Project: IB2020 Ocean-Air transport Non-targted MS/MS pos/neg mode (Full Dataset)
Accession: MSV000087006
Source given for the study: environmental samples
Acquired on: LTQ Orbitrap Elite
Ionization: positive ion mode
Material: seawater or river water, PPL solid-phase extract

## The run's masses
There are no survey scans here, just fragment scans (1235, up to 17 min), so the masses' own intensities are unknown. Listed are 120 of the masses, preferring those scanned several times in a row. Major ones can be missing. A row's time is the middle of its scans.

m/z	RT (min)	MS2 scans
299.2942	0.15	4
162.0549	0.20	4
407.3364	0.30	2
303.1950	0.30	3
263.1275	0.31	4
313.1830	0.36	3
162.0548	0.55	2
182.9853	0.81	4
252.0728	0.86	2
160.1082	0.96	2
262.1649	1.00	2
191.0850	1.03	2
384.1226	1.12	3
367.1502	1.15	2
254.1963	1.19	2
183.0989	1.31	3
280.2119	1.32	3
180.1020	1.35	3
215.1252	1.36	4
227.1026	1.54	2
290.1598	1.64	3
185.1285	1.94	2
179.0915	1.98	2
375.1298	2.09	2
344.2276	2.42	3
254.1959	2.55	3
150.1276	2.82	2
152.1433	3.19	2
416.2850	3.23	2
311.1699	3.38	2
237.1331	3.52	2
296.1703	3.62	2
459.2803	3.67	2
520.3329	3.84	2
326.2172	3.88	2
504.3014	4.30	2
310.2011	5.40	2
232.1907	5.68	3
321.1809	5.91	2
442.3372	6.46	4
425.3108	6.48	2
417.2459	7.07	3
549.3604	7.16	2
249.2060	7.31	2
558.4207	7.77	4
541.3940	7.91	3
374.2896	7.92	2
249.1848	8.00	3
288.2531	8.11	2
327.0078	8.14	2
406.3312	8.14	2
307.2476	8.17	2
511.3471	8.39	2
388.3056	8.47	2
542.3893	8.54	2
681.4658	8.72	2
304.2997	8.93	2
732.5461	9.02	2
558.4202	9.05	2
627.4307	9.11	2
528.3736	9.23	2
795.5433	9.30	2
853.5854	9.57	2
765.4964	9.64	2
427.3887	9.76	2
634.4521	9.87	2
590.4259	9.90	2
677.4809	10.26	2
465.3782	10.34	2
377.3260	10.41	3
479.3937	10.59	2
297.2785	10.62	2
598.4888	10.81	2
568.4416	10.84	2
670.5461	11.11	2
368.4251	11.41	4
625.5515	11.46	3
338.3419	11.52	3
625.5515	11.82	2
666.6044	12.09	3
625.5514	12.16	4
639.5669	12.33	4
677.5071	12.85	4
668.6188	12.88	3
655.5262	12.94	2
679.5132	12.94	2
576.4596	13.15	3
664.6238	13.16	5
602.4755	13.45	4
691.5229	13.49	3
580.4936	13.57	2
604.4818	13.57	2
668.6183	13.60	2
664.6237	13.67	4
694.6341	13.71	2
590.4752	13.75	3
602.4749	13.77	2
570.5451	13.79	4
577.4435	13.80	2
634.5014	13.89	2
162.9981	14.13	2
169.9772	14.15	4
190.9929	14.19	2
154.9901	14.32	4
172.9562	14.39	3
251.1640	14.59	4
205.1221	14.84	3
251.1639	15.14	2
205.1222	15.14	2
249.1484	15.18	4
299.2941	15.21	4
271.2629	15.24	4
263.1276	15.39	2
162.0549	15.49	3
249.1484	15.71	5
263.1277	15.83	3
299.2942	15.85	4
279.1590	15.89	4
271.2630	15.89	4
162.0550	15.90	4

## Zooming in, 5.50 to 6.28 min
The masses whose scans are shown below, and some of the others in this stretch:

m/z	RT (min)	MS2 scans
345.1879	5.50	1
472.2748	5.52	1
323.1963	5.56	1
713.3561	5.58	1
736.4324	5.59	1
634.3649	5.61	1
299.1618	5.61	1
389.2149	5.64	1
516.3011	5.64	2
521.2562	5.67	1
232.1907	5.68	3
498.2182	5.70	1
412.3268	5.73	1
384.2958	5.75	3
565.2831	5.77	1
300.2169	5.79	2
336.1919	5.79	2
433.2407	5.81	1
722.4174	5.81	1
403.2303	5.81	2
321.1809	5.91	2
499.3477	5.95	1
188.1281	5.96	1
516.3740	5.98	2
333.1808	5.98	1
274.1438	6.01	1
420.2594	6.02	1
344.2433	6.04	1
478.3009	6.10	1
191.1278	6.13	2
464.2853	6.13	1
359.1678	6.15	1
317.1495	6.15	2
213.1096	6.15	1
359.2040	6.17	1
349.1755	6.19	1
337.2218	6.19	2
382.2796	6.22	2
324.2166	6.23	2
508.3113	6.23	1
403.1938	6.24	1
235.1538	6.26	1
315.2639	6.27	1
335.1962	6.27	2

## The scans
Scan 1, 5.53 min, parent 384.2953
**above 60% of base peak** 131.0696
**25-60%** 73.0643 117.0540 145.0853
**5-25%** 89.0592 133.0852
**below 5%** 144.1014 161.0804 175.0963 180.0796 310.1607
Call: Likely formula C18H38O7 ([M+NH4]+, ion C18H42NO7+). Likely class: Organooxygen compounds.
Ranked candidates for C18H38O7 [M+NH4]+: CCCCOCCOCCOCCOCCOCCOCCOCC 0.19; something else 0.81

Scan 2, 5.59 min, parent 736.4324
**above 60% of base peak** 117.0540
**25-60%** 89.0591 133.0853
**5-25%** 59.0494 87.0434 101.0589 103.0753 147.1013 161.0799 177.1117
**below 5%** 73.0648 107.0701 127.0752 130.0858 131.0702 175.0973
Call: Likely formula C32H62O17 ([M+NH4]+, ion C32H66NO17+). Likely class: Carboxylic acids and derivatives.
Ranked candidates for C32H62O17 [M+NH4]+: CCOC(=O)CCOCCOCCOCCOCCOCCOCCOCCOCCOCCOCCOCCOCCOCC(=O)OC 0.37; COC(=O)CCOCCOCCOCCOCCOCCOCCOCCOCCOCCOCCOCCOCCOCCC(=O)OC 0.19; CCOC(=O)CCOCCOCCOCCOCCOCCOCCOCCOCCOCCOCCOCCOCCOCCC(=O)O 0.04; something else 0.40

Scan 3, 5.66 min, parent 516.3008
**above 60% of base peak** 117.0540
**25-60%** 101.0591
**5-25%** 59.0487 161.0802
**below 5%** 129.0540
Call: Likely formula C22H42O12 ([M+NH4]+, ion C22H46NO12+). Likely class: Carboxylic acids and derivatives.
Ranked candidates for C22H42O12 [M+NH4]+: CCOC(=O)CCOCCOCCOCCOCCOCCOCCOCCOCC(=O)OC 0.06; COC(=O)COCCOCCOCCOCCOCCOCCOCCOCCOCC(C)=O (in silico) 0.05; COC(=O)CCCOCCOCCOCCOCCOCCOCCOCCOCC(=O)OC (in silico) 0.03; something else 0.86

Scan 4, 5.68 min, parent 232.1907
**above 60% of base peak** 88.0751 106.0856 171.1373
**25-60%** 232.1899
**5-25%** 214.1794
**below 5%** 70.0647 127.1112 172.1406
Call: [M+H]+ of C12H25NO3, probably N,N-bis(2-hydroxyethyl)octanamide, CCCCCCCC(=O)N(CCO)CCO. Likely class: Fatty Acyls.
Ranked candidates for C12H25NO3 [M+H]+: N,N-bis(2-hydroxyethyl)octanamide, CCCCCCCC(=O)N(CCO)CCO 0.78; something else 0.22

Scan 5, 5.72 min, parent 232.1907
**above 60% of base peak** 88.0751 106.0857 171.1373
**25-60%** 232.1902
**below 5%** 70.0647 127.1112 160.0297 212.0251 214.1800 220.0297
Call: Level 3: related to the [M+H]+ ion of Lauryl diethanolamide, CCCCCCCCCCCC(=O)N(CCO)CCO, with -C4H8 (-56.0626 Da). Ion C12H26NO3+, neutral C12H25NO3. Most simply C4H8 fewer (shorter chain), position undetermined. Treat the relationship as a lead only.

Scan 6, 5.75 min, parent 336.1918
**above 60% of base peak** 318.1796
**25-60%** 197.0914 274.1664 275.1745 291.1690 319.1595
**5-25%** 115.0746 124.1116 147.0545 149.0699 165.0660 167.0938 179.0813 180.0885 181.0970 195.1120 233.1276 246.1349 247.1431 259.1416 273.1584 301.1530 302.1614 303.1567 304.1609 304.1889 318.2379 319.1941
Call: Likely formula C17H25N3O4 ([M+H]+, ion C17H26N3O4+).

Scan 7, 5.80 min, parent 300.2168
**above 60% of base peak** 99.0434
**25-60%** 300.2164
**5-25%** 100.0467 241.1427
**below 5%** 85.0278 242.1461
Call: The ion is C16H30NO4+. Likely class: Fatty Acyls.
Ranked candidates for C16H30NO4 [M]+: [4-carboxy-3-[(E)-oct-2-enoyl]oxybutyl]-trimethylazanium, CCCCCC=CC(=O)OC(CC[N+](C)(C)C)CC(=O)O 0.24; something else 0.76

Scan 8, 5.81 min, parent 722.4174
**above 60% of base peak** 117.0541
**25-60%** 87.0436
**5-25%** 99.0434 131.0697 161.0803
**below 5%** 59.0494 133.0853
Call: [M+NH4]+ of C31H60O17; a weak lead is COC(=O)CCOCCOCCOCCOCCOCCOCCOCCOCCOCCOCCOCCOCCOCC(=O)OC or something close to it. Likely class: Carboxylic acids and derivatives.
Ranked candidates for C31H60O17 [M+NH4]+: COC(=O)CCOCCOCCOCCOCCOCCOCCOCCOCCOCCOCCOCCOCCOCC(=O)OC 0.28; COC(=O)CCOCCOCCOCCOCCOCCOCCOCCOCCOCCOCCOCCOCCOCCC(=O)O 0.22; something else 0.50

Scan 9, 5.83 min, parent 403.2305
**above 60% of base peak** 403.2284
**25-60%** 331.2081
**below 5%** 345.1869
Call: Likely formula C18H36O8 ([M+Na]+, ion C18H36NaO8+).
Ranked candidates for C18H36O8 [M+Na]+: CCC(C)COCCOCCOCCOCCOCCOCCC(=O)O 0.20; CC(O)COC(C)COC(C)COC(C)COC(C)COCCC(=O)O 0.18; CCCCCOCCOCCOCCOCCOCCOCCC(=O)O 0.05; something else 0.57

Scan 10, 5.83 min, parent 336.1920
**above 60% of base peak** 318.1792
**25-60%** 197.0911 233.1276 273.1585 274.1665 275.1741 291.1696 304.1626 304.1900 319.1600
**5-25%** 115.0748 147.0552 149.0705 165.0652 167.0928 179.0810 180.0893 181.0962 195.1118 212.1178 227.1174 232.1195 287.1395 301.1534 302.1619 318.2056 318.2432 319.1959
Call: Likely formula C17H25N3O4 ([M+H]+, ion C17H26N3O4+).

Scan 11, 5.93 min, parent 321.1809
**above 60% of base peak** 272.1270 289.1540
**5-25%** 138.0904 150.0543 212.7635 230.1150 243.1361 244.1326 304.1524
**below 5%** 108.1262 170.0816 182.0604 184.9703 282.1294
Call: Neutral losses: CH4O to 289.1540. Likely formula C17H24N2O4 ([M+H]+, ion C17H25N2O4+).

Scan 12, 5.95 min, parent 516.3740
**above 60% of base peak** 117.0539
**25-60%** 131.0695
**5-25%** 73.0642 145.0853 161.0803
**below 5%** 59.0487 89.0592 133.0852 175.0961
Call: Likely formula C24H50O10 ([M+NH4]+, ion C24H54NO10+). Likely class: Organooxygen compounds.

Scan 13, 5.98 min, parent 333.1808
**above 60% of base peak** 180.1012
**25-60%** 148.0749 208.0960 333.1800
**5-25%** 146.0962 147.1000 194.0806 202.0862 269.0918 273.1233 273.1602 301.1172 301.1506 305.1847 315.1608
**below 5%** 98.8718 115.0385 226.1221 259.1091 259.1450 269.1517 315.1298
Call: The ion is C18H25N2O4+.

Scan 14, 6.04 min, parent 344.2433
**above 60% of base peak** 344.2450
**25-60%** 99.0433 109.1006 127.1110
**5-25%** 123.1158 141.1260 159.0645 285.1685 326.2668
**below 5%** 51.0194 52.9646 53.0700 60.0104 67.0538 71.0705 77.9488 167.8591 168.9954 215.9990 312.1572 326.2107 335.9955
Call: The ion is C18H34NO5+.

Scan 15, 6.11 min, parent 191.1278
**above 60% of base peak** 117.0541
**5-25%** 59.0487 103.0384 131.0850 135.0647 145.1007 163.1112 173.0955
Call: Likely formula C9H18O4 ([M+H]+, ion C9H19O4+).

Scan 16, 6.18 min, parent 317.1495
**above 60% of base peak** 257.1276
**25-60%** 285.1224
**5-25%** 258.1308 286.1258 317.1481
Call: Tentative composition C17H21N2O4+.

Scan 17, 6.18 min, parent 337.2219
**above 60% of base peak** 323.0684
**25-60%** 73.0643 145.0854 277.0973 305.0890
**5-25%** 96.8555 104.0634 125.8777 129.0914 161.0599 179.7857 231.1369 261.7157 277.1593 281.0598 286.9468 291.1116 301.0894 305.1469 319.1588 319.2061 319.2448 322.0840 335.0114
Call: By mass alone: 145.0854 C7H13O3+, 73.0643 C4H9O+. No formula scored well. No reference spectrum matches.

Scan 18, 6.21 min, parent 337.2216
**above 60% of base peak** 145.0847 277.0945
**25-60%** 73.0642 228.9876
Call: Tentative composition C16H33O7+.

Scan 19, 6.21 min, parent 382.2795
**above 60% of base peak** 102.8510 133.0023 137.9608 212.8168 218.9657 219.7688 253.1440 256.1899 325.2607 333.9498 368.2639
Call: The ion is C18H40NO7+. A better scan would help confirm this.

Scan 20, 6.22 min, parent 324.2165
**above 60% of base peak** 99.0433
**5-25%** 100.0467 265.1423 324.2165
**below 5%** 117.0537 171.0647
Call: The ion is C18H30NO4+.

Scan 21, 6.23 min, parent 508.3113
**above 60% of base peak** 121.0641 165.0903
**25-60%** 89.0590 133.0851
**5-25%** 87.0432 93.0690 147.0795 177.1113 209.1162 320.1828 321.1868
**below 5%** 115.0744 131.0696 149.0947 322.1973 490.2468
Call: [M+NH4]+ of C24H42O10, probably OCCOCCOCCOCCOCCOCCOCCOCCOCCOc1ccccc1. Likely class: Phenol ethers.
Ranked candidates for C24H42O10 [M+NH4]+: OCCOCCOCCOCCOCCOCCOCCOCCOCCOc1ccccc1 0.76; something else 0.24

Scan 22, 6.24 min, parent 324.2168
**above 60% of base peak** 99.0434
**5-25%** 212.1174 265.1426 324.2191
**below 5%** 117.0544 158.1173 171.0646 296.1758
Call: The ion is C18H30NO4+.

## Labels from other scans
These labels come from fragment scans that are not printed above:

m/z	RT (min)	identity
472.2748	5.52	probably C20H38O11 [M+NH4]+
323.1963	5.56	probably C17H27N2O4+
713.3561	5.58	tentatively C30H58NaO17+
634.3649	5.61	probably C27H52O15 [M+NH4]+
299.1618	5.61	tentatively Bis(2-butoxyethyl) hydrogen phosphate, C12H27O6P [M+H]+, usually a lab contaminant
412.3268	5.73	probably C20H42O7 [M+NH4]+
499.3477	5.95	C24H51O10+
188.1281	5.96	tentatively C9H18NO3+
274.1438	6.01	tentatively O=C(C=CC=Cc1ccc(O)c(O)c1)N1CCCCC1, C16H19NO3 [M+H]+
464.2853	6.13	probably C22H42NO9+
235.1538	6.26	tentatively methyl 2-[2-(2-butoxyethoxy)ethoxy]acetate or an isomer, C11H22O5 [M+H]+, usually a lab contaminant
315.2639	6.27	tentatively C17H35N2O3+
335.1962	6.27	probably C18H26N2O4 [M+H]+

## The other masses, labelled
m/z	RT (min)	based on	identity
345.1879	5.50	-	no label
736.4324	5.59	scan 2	probably C32H62O17 [M+NH4]+
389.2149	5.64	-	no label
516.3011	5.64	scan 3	probably C22H42O12 [M+NH4]+
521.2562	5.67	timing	probably [M+Na]+ of the molecule that gives 516.3011 (C22H42O12)
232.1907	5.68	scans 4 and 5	likely N,N-bis(2-hydroxyethyl)octanamide, C12H25NO3 [M+H]+, usually a lab contaminant
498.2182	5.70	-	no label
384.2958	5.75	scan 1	probably C18H38O7 [M+NH4]+
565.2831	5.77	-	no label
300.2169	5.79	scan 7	C16H30NO4+
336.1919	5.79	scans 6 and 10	probably C17H25N3O4 [M+H]+
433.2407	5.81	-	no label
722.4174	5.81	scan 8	tentatively COC(=O)CCOCCOCCOCCOCCOCCOCCOCCOCCOCCOCCOCCOCCOCC(=O)OC or an isomer, C31H60O17 [M+NH4]+, usually a lab contaminant
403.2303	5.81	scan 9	probably C18H36O8 [M+Na]+
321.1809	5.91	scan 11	probably C17H24N2O4 [M+H]+
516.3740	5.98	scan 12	probably C24H50O10 [M+NH4]+
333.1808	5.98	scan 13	C18H25N2O4+
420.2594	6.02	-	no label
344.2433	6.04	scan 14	C18H34NO5+
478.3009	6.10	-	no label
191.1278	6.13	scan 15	probably C9H18O4 [M+H]+
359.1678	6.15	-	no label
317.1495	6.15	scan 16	tentatively C17H21N2O4+
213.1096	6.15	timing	probably [M+Na]+ of the molecule that gives 191.1278 (C9H18O4)
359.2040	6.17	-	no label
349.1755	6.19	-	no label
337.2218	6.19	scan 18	tentatively C16H33O7+
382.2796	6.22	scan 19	probably C18H40NO7+
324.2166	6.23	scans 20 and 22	C18H30NO4+
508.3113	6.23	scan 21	likely OCCOCCOCCOCCOCCOCCOCCOCCOCCOc1ccccc1, C24H42O10 [M+NH4]+, usually a lab contaminant
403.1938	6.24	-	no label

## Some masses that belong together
- At 5.64 min, 2 masses probably come from one molecule, C22H42O12: 516.3011 [M+NH4]+ and 521.2562 [M+Na]+.
- At 6.13 min, 2 masses probably come from one molecule, C9H18O4: 191.1278 [M+H]+ and 213.1096 [M+Na]+.